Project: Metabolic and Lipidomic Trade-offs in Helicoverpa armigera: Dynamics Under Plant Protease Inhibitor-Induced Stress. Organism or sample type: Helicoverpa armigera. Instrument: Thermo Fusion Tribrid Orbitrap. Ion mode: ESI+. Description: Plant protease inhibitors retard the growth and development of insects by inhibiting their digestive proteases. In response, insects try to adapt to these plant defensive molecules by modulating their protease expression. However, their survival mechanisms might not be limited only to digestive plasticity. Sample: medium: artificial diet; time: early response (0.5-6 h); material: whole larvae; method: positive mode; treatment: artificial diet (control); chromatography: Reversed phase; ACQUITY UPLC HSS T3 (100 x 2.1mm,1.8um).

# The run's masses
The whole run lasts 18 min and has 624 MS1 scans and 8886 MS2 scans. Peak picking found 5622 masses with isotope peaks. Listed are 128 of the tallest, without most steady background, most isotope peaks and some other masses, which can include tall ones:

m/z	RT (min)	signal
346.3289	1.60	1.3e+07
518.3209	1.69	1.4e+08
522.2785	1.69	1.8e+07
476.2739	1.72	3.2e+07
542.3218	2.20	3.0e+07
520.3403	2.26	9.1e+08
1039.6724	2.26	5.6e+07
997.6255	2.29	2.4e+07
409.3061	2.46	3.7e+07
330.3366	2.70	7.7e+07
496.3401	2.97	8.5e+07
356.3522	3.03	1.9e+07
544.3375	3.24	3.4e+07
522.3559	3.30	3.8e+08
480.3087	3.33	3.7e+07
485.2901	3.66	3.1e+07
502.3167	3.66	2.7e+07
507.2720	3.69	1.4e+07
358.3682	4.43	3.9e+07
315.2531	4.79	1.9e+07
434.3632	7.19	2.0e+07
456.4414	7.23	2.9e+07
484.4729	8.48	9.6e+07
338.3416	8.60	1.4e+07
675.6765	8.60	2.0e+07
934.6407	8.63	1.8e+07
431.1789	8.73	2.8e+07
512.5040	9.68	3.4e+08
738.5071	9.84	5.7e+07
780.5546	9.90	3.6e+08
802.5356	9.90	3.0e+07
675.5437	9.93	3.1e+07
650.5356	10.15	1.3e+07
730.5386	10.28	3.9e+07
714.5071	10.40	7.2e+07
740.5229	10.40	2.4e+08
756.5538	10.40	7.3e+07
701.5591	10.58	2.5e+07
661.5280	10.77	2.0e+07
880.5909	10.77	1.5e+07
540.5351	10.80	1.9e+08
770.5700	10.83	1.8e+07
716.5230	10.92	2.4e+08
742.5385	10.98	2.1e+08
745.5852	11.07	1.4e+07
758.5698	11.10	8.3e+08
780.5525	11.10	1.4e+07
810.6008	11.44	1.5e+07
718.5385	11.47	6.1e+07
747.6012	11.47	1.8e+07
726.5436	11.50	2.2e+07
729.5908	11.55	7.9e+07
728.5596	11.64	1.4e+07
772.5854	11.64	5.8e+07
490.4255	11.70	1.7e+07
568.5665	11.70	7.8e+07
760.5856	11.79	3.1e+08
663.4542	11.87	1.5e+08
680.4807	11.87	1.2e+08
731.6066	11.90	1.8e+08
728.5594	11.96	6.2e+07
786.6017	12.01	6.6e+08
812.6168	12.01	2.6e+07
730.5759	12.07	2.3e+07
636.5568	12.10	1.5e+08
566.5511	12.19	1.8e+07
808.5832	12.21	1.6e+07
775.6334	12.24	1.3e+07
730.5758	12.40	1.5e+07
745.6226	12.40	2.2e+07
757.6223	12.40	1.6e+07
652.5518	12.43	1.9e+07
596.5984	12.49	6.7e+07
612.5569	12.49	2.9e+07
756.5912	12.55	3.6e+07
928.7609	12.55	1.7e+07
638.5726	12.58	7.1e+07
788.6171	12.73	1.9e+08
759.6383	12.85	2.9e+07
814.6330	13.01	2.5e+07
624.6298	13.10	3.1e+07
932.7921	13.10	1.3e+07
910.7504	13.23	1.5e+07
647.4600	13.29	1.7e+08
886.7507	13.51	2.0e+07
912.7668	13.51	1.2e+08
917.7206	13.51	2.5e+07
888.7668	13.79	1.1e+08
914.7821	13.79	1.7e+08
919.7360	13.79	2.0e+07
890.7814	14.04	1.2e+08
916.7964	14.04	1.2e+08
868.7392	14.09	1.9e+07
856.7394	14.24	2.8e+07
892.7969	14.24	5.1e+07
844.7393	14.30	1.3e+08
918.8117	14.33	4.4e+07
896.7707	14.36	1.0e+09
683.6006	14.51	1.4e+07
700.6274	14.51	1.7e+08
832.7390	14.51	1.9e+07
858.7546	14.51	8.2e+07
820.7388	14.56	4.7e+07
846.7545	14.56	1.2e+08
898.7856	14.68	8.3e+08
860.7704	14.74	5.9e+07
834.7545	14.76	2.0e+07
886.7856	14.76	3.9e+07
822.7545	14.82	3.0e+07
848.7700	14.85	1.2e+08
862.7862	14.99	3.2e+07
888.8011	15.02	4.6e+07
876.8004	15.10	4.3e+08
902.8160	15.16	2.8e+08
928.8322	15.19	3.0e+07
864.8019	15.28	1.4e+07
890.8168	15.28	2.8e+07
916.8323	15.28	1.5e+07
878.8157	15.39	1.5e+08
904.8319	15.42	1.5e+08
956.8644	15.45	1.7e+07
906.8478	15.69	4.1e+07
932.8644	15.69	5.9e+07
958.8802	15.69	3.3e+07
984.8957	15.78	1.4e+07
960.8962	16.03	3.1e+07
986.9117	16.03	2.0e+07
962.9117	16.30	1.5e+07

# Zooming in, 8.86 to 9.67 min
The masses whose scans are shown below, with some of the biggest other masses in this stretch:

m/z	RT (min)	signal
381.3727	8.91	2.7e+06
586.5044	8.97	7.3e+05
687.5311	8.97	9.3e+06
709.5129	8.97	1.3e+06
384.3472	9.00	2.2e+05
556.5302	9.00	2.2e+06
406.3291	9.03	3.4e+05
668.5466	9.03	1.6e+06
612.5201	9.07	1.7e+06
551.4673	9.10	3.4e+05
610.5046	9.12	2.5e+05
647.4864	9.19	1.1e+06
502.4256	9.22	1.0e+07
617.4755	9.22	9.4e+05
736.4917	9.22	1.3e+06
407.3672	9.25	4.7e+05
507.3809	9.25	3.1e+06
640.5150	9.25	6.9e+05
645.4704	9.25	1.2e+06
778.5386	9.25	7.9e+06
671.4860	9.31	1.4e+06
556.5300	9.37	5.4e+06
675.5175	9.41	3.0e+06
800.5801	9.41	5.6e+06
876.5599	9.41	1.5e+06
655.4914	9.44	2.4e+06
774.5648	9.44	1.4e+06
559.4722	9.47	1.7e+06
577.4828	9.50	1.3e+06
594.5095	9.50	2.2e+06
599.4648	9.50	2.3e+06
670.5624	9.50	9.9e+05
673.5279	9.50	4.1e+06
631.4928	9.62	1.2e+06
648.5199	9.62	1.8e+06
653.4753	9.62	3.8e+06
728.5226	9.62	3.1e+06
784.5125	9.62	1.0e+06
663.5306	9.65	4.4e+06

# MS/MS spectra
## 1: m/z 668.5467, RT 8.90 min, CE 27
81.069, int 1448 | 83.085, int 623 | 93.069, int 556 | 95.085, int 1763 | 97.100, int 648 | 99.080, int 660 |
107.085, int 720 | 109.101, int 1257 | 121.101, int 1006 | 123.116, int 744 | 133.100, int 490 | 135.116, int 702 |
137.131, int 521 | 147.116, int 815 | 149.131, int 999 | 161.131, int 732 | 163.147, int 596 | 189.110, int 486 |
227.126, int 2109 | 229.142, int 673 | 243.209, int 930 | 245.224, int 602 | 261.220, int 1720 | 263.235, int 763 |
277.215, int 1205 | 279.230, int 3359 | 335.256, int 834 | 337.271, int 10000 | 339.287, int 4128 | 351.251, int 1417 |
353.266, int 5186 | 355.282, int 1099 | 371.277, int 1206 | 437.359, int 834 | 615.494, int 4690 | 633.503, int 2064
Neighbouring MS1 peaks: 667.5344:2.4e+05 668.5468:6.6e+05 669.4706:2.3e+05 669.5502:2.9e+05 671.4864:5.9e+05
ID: Composition C39H74NO7+; not identified further.
Peak assignments:
633.503 = C39H69O6+ (H2O + NH3 lost)
615.494 = C39H67O5+ (2 H2O + NH3 lost)
437.359 = C27H49O4+
371.277 = C21H39O5+
355.282 = C21H39O4+
353.266 = C21H37O4+
351.251 = C21H35O4+
339.287 = C21H39O3+
337.271 = C21H37O3+
335.256 = C21H35O3+
279.230 = C18H31O2+
277.215 = C18H29O2+
263.235 = C18H31O+
261.220 = C18H29O+
245.224 = C18H29+
243.209 = C18H27+
229.142 = C12H21O4+
227.126 = C12H19O4+
189.110 = C9H17O4+
163.147 = C12H19+
161.131 = C12H17+
149.131 = C11H17+
147.116 = C11H15+
137.131 = C10H17+
135.116 = C10H15+
133.100 = C10H13+
123.116 = C9H15+
121.101 = C9H13+
109.101 = C8H13+
107.085 = C8H11+
99.080 = C6H11O+
97.100 = C7H13+
95.085 = C7H11+
93.069 = C7H9+
83.085 = C6H11+
81.069 = C6H9+

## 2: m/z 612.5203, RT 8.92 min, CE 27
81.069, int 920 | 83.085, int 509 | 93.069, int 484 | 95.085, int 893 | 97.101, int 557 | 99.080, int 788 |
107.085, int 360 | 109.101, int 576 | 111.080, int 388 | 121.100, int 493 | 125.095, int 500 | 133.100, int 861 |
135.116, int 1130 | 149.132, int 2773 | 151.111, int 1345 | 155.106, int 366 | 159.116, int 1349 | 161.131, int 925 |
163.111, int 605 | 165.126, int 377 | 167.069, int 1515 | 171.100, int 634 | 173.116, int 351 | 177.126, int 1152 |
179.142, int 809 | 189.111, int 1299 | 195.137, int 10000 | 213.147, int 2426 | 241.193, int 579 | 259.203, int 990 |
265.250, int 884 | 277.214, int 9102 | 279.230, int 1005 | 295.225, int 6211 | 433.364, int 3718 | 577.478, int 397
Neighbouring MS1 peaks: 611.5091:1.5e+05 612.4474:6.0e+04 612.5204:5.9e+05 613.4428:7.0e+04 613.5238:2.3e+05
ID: C36H70NO6+; most likely C36H66O6 as [M+NH4]+. No structure assigned.
Peak assignments:
295.225 = C18H31O3+
279.230 = C18H31O2+
277.214 = C18H29O2+
265.250 = C18H33O+
259.203 = C18H27O+
213.147 = C12H21O3+
195.137 = C12H19O2+
189.111 = C9H17O4+
179.142 = C12H19O+
177.126 = C12H17O+
171.100 = C9H15O3+
167.069 = C9H11O3+
163.111 = C11H15O+
161.131 = C12H17+
159.116 = C12H15+
151.111 = C10H15O+
149.132 = C11H17+
135.116 = C10H15+
133.100 = C10H13+
125.095 = C8H13O+
121.100 = C9H13+
109.101 = C8H13+
99.080 = C6H11O+
97.101 = C7H13+
95.085 = C7H11+
93.069 = C7H9+
83.085 = C6H11+
81.069 = C6H9+

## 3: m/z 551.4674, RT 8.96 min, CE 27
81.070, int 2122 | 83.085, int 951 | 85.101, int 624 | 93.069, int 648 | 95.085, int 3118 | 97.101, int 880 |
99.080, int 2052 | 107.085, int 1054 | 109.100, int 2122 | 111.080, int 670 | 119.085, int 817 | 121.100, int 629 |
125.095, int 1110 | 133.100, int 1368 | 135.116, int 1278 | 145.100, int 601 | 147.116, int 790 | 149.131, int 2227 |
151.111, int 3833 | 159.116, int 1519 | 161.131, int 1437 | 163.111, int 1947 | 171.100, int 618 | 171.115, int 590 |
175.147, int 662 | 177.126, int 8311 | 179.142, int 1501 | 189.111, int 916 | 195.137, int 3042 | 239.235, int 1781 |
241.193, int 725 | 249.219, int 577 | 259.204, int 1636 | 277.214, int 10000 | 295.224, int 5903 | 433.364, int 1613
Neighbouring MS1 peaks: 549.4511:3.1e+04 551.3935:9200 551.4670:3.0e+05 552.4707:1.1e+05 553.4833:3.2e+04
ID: Ion formula probably C34H63O5+.
Peak assignments:
433.364 = C28H49O3+ (C6H14O2 lost)
295.224 = C18H31O3+
277.214 = C18H29O2+
259.204 = C18H27O+
249.219 = C17H29O+
241.193 = C18H25+
239.235 = C16H31O+
195.137 = C12H19O2+
189.111 = C9H17O4+
179.142 = C12H19O+
177.126 = C12H17O+
175.147 = C13H19+
171.115 = C13H15+
171.100 = C9H15O3+
163.111 = C11H15O+
161.131 = C12H17+
159.116 = C12H15+
151.111 = C10H15O+
149.131 = C11H17+
147.116 = C11H15+
145.100 = C11H13+
135.116 = C10H15+
133.100 = C10H13+
125.095 = C8H13O+
121.100 = C9H13+
119.085 = C9H11+
111.080 = C7H11O+
109.100 = C8H13+
107.085 = C8H11+
99.080 = C6H11O+
97.101 = C7H13+
95.085 = C7H11+
93.069 = C7H9+
85.101 = C6H13+
83.085 = C6H11+
81.070 = C6H9+

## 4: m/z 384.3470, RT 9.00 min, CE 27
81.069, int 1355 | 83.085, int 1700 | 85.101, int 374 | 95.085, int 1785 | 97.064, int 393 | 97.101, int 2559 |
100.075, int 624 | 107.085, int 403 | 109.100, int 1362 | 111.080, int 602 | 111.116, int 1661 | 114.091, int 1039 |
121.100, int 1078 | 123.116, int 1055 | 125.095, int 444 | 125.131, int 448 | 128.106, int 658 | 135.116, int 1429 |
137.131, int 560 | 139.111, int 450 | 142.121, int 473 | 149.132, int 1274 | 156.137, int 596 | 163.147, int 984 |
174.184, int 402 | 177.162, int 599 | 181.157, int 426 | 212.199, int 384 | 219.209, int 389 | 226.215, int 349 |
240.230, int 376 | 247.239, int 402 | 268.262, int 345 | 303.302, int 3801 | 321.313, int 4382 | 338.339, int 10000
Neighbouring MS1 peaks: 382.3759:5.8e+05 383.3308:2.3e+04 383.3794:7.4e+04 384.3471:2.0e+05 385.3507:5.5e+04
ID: C23H46NO3+; most likely C23H45NO3 as [M+H]+. No structure assigned.
Peak assignments:
338.339 = C22H44NO+ (CH2O2 lost)
321.313 = C22H41O+ (CH5NO2 lost)
303.302 = C22H39+
181.157 = C12H21O+
177.162 = C13H21+
174.184 = C10H24NO+
163.147 = C12H19+
156.137 = C9H18NO+
149.132 = C11H17+
142.121 = C8H16NO+
139.111 = C9H15O+
137.131 = C10H17+
135.116 = C10H15+
128.106 = C7H14NO+
125.131 = C9H17+
125.095 = C8H13O+
123.116 = C9H15+
121.100 = C9H13+
114.091 = C6H12NO+
111.116 = C8H15+
111.080 = C7H11O+
109.100 = C8H13+
107.085 = C8H11+
100.075 = C5H10NO+
97.101 = C7H13+
95.085 = C7H11+
83.085 = C6H11+
81.069 = C6H9+
Chance of each structure for C23H45NO3 [M+H]+:
14% 23-amino-23-oxotricosanoic acid, NC(=O)CCCCCCCCCCCCCCCCCCCCCC(=O)O
86% not listed

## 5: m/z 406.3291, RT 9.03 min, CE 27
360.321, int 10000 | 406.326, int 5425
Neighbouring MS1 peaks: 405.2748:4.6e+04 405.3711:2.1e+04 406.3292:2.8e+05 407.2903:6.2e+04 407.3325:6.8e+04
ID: Composition C23H45NNaO3+; not identified further.
Peak assignments:
406.326 = C23H45NNaO3+ precursor
360.321 = C22H43NNaO+ (CH2O2 lost)
Chance of each structure for C23H45NO3 [M+Na]+:
26% Serinolamide A, CCCCCCCCCCCCCC=CCCC(=O)N(C)C(CO)COC
3% 11-(dodecanoylamino)undecanoic acid, CCCCCCCCCCCC(=O)NCCCCCCCCCCC(=O)O
71% not listed

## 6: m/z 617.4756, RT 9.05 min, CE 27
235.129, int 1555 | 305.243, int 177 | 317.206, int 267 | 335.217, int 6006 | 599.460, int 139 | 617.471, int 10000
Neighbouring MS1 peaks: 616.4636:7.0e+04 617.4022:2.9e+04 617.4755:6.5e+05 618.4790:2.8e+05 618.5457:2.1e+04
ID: C36H66NaO6+; most likely C36H66O6 as [M+Na]+. No structure assigned. Likely class: Fatty Acyls.
Peak assignments:
617.471 = C36H66NaO6+ precursor
335.217 = C18H32NaO4+
317.206 = C18H30NaO3+
235.129 = C12H20NaO3+

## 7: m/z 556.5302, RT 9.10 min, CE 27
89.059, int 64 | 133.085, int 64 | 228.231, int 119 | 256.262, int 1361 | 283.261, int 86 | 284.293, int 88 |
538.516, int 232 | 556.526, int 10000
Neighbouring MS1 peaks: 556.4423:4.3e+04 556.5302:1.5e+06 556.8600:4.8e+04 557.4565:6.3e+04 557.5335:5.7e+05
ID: Composition C34H70NO4+; not identified further.
Peak assignments:
556.526 = C34H70NO4+ precursor
538.516 = C34H68NO3+ (H2O lost)
284.293 = C18H38NO+
283.261 = C18H35O2+
256.262 = C16H34NO+
228.231 = C14H30NO+

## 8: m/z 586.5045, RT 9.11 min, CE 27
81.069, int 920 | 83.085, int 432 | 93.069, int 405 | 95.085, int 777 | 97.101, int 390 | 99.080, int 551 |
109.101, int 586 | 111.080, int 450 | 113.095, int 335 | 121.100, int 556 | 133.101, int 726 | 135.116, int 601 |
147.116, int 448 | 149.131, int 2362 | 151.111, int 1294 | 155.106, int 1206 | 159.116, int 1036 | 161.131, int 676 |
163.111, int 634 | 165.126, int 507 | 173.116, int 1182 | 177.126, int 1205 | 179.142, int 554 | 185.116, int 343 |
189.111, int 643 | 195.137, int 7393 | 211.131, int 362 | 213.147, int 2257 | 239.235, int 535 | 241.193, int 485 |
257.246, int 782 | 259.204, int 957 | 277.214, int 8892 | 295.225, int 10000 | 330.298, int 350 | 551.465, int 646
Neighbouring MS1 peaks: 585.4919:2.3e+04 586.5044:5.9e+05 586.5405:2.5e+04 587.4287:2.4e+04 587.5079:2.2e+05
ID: C34H68NO6+; most likely C34H64O6 as [M+NH4]+. No structure assigned. Likely class: Fatty Acyls.
Peak assignments:
551.465 = C34H63O5+ (H2O + NH3 lost)
295.225 = C18H31O3+
277.214 = C18H29O2+
259.204 = C18H27O+
257.246 = C16H33O2+
241.193 = C18H25+
239.235 = C16H31O+
213.147 = C12H21O3+
195.137 = C12H19O2+
189.111 = C9H17O4+
179.142 = C12H19O+
177.126 = C12H17O+
173.116 = C9H17O3+
165.126 = C11H17O+
163.111 = C11H15O+
161.131 = C12H17+
159.116 = C12H15+
155.106 = C9H15O2+
151.111 = C10H15O+
149.131 = C11H17+
147.116 = C11H15+
135.116 = C10H15+
133.101 = C10H13+
121.100 = C9H13+
111.080 = C7H11O+
109.101 = C8H13+
99.080 = C6H11O+
95.085 = C7H11+
93.069 = C7H9+
83.085 = C6H11+
81.069 = C6H9+

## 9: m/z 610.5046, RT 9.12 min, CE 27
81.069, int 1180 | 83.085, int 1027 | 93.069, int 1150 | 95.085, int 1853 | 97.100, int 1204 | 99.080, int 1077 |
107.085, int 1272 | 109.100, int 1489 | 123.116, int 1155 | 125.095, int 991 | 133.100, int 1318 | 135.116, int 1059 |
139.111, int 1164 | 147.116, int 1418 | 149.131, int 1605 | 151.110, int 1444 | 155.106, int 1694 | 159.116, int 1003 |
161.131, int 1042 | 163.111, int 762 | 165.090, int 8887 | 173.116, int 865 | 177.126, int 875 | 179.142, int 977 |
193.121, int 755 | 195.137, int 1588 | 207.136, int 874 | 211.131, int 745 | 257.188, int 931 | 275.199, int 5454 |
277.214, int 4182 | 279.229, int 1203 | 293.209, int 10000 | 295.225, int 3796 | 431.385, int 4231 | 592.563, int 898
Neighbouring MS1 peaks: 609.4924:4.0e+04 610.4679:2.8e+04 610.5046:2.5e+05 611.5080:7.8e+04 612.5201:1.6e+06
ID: Ion formula probably C36H68NO6+. This ion alone may not settle the call.
Peak assignments:
431.385 = C29H51O2+ (C7H17NO4 lost)
295.225 = C18H31O3+
293.209 = C18H29O3+
279.229 = C18H31O2+
277.214 = C18H29O2+
275.199 = C18H27O2+
257.188 = C18H25O+
211.131 = C12H19O3+
207.136 = C13H19O2+
195.137 = C12H19O2+
193.121 = C12H17O2+
179.142 = C12H19O+
177.126 = C12H17O+
173.116 = C9H17O3+
165.090 = C10H13O2+
163.111 = C11H15O+
161.131 = C12H17+
159.116 = C12H15+
155.106 = C9H15O2+
151.110 = C10H15O+
149.131 = C11H17+
147.116 = C11H15+
139.111 = C9H15O+
135.116 = C10H15+
133.100 = C10H13+
125.095 = C8H13O+
123.116 = C9H15+
109.100 = C8H13+
107.085 = C8H11+
99.080 = C6H11O+
97.100 = C7H13+
95.085 = C7H11+
93.069 = C7H9+
83.085 = C6H11+
81.069 = C6H9+

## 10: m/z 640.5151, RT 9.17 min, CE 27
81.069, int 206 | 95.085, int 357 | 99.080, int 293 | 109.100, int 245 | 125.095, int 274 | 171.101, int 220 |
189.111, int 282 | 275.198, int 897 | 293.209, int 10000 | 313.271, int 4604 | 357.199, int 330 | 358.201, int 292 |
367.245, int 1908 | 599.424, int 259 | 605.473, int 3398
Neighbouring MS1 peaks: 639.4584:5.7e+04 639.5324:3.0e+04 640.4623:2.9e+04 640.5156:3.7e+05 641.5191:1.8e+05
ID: C37H70NO7+; most likely C37H66O7 as [M+NH4]+. No structure assigned. Likely class: Glycerolipids.
Peak assignments:
605.473 = C37H65O6+ (H2O + NH3 lost)
367.245 = C21H35O5+
313.271 = C19H37O3+
293.209 = C18H29O3+
275.198 = C18H27O2+

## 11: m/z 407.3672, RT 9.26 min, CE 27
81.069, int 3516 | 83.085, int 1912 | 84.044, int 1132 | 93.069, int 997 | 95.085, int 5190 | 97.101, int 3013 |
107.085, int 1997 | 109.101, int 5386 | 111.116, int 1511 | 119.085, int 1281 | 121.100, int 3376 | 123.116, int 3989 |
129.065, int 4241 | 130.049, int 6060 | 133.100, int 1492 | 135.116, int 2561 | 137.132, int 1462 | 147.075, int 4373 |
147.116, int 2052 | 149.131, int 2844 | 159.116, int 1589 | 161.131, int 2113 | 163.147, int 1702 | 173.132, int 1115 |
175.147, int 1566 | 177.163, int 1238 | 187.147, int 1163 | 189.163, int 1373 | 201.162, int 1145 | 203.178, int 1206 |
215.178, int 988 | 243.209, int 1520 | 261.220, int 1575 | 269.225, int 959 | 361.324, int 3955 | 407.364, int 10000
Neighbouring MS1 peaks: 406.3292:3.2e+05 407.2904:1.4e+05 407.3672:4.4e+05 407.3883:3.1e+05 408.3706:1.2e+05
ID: Composition C30H47+; not identified further. This scan alone may not settle the call. The spectrum may be mixed.
Peak assignments:
407.364 = C30H47+ precursor
269.225 = C20H29+ (C10H18 lost)
243.209 = C18H27+ (C12H20 lost)
215.178 = C16H23+ (C14H24 lost)
203.178 = C15H23+
201.162 = C15H21+
189.163 = C14H21+
187.147 = C14H19+
177.163 = C13H21+
175.147 = C13H19+
173.132 = C13H17+
163.147 = C12H19+
161.131 = C12H17+
159.116 = C12H15+
149.131 = C11H17+
147.116 = C11H15+
137.132 = C10H17+
135.116 = C10H15+
133.100 = C10H13+
123.116 = C9H15+
121.100 = C9H13+
119.085 = C9H11+
111.116 = C8H15+
109.101 = C8H13+
107.085 = C8H11+
97.101 = C7H13+
95.085 = C7H11+
93.069 = C7H9+
83.085 = C6H11+
81.069 = C6H9+

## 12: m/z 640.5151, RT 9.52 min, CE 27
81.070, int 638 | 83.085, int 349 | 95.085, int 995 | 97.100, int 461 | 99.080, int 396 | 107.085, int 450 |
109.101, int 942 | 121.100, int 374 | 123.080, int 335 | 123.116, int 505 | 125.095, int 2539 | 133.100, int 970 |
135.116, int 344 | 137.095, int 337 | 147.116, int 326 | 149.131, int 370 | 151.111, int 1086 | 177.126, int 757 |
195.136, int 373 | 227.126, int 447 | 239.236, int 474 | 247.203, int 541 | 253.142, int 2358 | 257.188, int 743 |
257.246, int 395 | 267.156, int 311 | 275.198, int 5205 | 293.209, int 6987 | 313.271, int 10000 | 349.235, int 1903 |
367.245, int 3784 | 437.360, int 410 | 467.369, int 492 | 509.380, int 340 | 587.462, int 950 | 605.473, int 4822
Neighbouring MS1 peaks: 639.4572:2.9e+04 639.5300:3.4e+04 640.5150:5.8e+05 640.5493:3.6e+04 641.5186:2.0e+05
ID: Composition C37H70NO7+; not identified further.
Peak assignments:
605.473 = C37H65O6+ (H2O + NH3 lost)
587.462 = C37H63O5+ (2 H2O + NH3 lost)
467.369 = C28H51O5+ (C9H19NO2 lost)
437.360 = C27H49O4+
367.245 = C21H35O5+
349.235 = C21H33O4+
313.271 = C19H37O3+
293.209 = C18H29O3+
275.198 = C18H27O2+
257.188 = C18H25O+
253.142 = C14H21O4+
247.203 = C17H27O+
239.236 = C16H31O+
227.126 = C12H19O4+
177.126 = C12H17O+
151.111 = C10H15O+
133.100 = C10H13+
125.095 = C8H13O+
123.116 = C9H15+
109.101 = C8H13+
107.085 = C8H11+
97.100 = C7H13+
95.085 = C7H11+
81.070 = C6H9+

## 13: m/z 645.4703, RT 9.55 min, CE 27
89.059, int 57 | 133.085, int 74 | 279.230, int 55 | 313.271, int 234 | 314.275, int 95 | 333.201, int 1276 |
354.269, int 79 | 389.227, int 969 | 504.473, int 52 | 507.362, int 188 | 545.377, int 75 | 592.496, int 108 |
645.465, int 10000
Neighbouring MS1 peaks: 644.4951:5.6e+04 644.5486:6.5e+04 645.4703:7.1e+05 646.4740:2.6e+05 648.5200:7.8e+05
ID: This mass peaks at the same time as that of scan 10, and the two masses fit one molecule, C37H66O7, as [M+NH4]+ there and [M+Na]+ here. So this ion is probably C37H66NaO7+.
Peak assignments:
645.465 = C37H66NaO7+ precursor
545.377 = C31H54NaO6+ (C6H12O lost)
507.362 = C28H52NaO6+ (C9H14O lost)
389.227 = C21H34NaO5+
333.201 = C18H30NaO4+
313.271 = C19H37O3+
279.230 = C18H31O2+

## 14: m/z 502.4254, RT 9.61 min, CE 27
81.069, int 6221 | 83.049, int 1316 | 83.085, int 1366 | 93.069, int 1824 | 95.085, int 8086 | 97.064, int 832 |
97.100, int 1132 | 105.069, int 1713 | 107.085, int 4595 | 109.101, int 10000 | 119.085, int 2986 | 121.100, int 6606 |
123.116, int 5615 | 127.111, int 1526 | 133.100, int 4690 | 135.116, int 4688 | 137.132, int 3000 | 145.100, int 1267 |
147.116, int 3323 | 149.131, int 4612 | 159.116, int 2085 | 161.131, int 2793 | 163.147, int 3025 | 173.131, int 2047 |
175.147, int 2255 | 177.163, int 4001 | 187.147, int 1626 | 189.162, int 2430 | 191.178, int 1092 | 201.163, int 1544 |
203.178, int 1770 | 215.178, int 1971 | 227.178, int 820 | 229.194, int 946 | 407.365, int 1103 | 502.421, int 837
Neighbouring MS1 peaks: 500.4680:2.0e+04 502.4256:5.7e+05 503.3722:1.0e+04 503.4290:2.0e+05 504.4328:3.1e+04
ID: Composition C32H56NO3+; not identified further.
Peak assignments:
502.421 = C32H56NO3+ precursor
407.365 = C30H47+
229.194 = C17H25+
227.178 = C17H23+
215.178 = C16H23+
203.178 = C15H23+
201.163 = C15H21+
191.178 = C14H23+
189.162 = C14H21+
187.147 = C14H19+
177.163 = C13H21+
175.147 = C13H19+
173.131 = C13H17+
163.147 = C12H19+
161.131 = C12H17+
159.116 = C12H15+
149.131 = C11H17+
147.116 = C11H15+
145.100 = C11H13+
137.132 = C10H17+
135.116 = C10H15+
133.100 = C10H13+
127.111 = C8H15O+
123.116 = C9H15+
121.100 = C9H13+
119.085 = C9H11+
109.101 = C8H13+
107.085 = C8H11+
105.069 = C8H9+
97.100 = C7H13+
97.064 = C6H9O+
95.085 = C7H11+
93.069 = C7H9+
83.085 = C6H11+
83.049 = C5H7O+
81.069 = C6H9+

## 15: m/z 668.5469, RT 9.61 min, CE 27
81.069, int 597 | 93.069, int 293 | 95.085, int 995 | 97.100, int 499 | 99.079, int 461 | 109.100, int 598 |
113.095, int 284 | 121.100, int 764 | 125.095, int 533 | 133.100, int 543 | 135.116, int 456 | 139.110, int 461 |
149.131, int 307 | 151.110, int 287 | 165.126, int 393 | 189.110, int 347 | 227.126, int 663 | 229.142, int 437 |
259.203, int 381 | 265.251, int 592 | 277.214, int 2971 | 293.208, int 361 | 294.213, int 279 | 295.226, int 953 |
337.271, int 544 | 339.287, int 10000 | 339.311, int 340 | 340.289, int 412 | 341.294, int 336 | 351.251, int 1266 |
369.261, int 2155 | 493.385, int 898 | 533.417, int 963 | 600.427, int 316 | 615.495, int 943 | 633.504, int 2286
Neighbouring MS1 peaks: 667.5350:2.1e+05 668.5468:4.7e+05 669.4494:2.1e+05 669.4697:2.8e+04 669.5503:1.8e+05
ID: Ion formula probably C39H74NO7+.
Peak assignments:
633.504 = C39H69O6+ (H2O + NH3 lost)
615.495 = C39H67O5+ (2 H2O + NH3 lost)
493.385 = C30H53O5+ (C9H21NO2 lost)
369.261 = C21H37O5+
351.251 = C21H35O4+
339.287 = C21H39O3+
337.271 = C21H37O3+
295.226 = C18H31O3+
277.214 = C18H29O2+
265.251 = C18H33O+
229.142 = C12H21O4+
227.126 = C12H19O4+
139.110 = C9H15O+
135.116 = C10H15+
133.100 = C10H13+
125.095 = C8H13O+
121.100 = C9H13+
109.100 = C8H13+
99.079 = C6H11O+
97.100 = C7H13+
95.085 = C7H11+
81.069 = C6H9+

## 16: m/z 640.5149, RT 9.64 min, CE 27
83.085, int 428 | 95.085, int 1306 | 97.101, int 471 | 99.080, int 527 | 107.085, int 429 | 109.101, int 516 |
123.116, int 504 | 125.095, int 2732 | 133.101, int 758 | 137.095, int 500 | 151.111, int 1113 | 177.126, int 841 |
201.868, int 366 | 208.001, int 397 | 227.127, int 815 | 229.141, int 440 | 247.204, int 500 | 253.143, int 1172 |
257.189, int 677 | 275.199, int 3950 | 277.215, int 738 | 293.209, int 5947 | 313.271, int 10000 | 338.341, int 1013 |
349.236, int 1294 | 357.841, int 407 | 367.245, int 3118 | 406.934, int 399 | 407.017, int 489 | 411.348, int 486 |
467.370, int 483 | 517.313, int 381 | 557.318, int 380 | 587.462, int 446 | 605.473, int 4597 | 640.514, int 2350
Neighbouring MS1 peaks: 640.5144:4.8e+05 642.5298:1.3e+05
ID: Ion formula probably C37H70NO7+.
Peak assignments:
640.514 = C37H70NO7+ precursor
605.473 = C37H65O6+ (H2O + NH3 lost)
587.462 = C37H63O5+ (2 H2O + NH3 lost)
467.370 = C28H51O5+ (C9H19NO2 lost)
367.245 = C21H35O5+
349.236 = C21H33O4+
338.341 = C22H44NO+
313.271 = C19H37O3+
293.209 = C18H29O3+
277.215 = C18H29O2+
275.199 = C18H27O2+
257.189 = C18H25O+
253.143 = C14H21O4+
247.204 = C17H27O+
229.141 = C12H21O4+
227.127 = C12H19O4+
177.126 = C12H17O+
151.111 = C10H15O+
137.095 = C9H13O+
133.101 = C10H13+
125.095 = C8H13O+
123.116 = C9H15+
109.101 = C8H13+
107.085 = C8H11+
99.080 = C6H11O+
97.101 = C7H13+
95.085 = C7H11+
83.085 = C6H11+

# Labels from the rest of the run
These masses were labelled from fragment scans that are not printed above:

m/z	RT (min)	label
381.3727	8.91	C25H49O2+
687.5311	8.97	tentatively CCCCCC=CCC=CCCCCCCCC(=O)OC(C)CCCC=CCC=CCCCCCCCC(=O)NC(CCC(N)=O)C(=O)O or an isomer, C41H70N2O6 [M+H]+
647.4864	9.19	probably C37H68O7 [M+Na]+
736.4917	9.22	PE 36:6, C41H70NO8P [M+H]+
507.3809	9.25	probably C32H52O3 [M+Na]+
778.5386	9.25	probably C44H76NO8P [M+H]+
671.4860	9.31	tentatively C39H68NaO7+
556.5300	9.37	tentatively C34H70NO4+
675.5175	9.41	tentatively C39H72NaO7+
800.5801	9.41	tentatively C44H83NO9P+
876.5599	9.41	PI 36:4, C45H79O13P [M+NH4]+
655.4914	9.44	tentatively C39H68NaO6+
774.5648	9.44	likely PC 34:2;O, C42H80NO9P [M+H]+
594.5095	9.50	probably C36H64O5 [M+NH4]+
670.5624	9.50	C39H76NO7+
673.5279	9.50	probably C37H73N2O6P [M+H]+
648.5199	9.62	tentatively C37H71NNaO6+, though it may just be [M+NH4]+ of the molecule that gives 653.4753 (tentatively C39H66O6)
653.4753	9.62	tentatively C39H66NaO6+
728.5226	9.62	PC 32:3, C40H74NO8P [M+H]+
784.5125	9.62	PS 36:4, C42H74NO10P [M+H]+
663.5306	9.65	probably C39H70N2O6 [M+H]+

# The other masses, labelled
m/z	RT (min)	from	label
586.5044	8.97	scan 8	probably C34H64O6 [M+NH4]+
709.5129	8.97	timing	probably [M+Na]+ of the molecule that gives 687.5311 (C41H70N2O6)
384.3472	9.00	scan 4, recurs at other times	probably C23H45NO3 [M+H]+ (perhaps background, or a peak's tail)
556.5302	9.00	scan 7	C34H70NO4+
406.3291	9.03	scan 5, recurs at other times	C23H45NNaO3+ (perhaps background, or a peak's tail)
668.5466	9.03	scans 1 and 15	C39H74NO7+
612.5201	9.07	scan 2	probably C36H66O6 [M+NH4]+
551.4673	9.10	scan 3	tentatively C34H63O5+
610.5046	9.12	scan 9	tentatively C36H68NO6+
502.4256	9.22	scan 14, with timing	probably [M+NH4]+ of the molecule that gives 507.3809 (C32H52O3)
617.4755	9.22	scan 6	probably C36H66O6 [M+Na]+
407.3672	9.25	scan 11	probably C30H47+ (the spectrum may be mixed)
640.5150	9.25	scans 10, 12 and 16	probably C37H66O7 [M+NH4]+
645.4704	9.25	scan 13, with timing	probably [M+Na]+ of the molecule that gives 640.5150 (C37H66O7)
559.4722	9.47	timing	probably [M+H-H2O]+ of the molecule that gives 594.5095 (C36H64O5)
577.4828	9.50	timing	probably [M+H]+ of the molecule that gives 594.5095 (C36H64O5)
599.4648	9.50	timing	probably [M+Na]+ of the molecule that gives 594.5095 (C36H64O5)
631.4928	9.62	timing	probably [M+H]+ of the molecule that gives 653.4753 (tentatively C39H66O6)

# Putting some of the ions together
- At 8.97 min, 2 masses probably come from one molecule, tentatively CCCCCC=CCC=CCCCCCCCC(=O)OC(C)CCCC=CCC=CCCCCCCCC(=O)NC(CCC(N)=O)C(=O)O or an isomer (C41H70N2O6): 687.5311 [M+H]+ and 709.5129 [M+Na]+.
- At 9.25 min, 2 masses probably come from one molecule, C37H66O7: 640.5150 [M+NH4]+ and 645.4704 [M+Na]+.
- At 9.25 min, 2 masses probably come from one molecule, C32H52O3: 507.3809 [M+Na]+ and 502.4256 [M+NH4]+.
- At 9.50 min, 4 masses probably come from one molecule, C36H64O5: 594.5095 [M+NH4]+, 577.4828 [M+H]+, 599.4648 [M+Na]+ and 559.4722 [M+H-H2O]+.
- At 9.62 min, 2 masses probably come from one molecule, C39H66O6: 653.4753 [M+Na]+ and 631.4928 [M+H]+.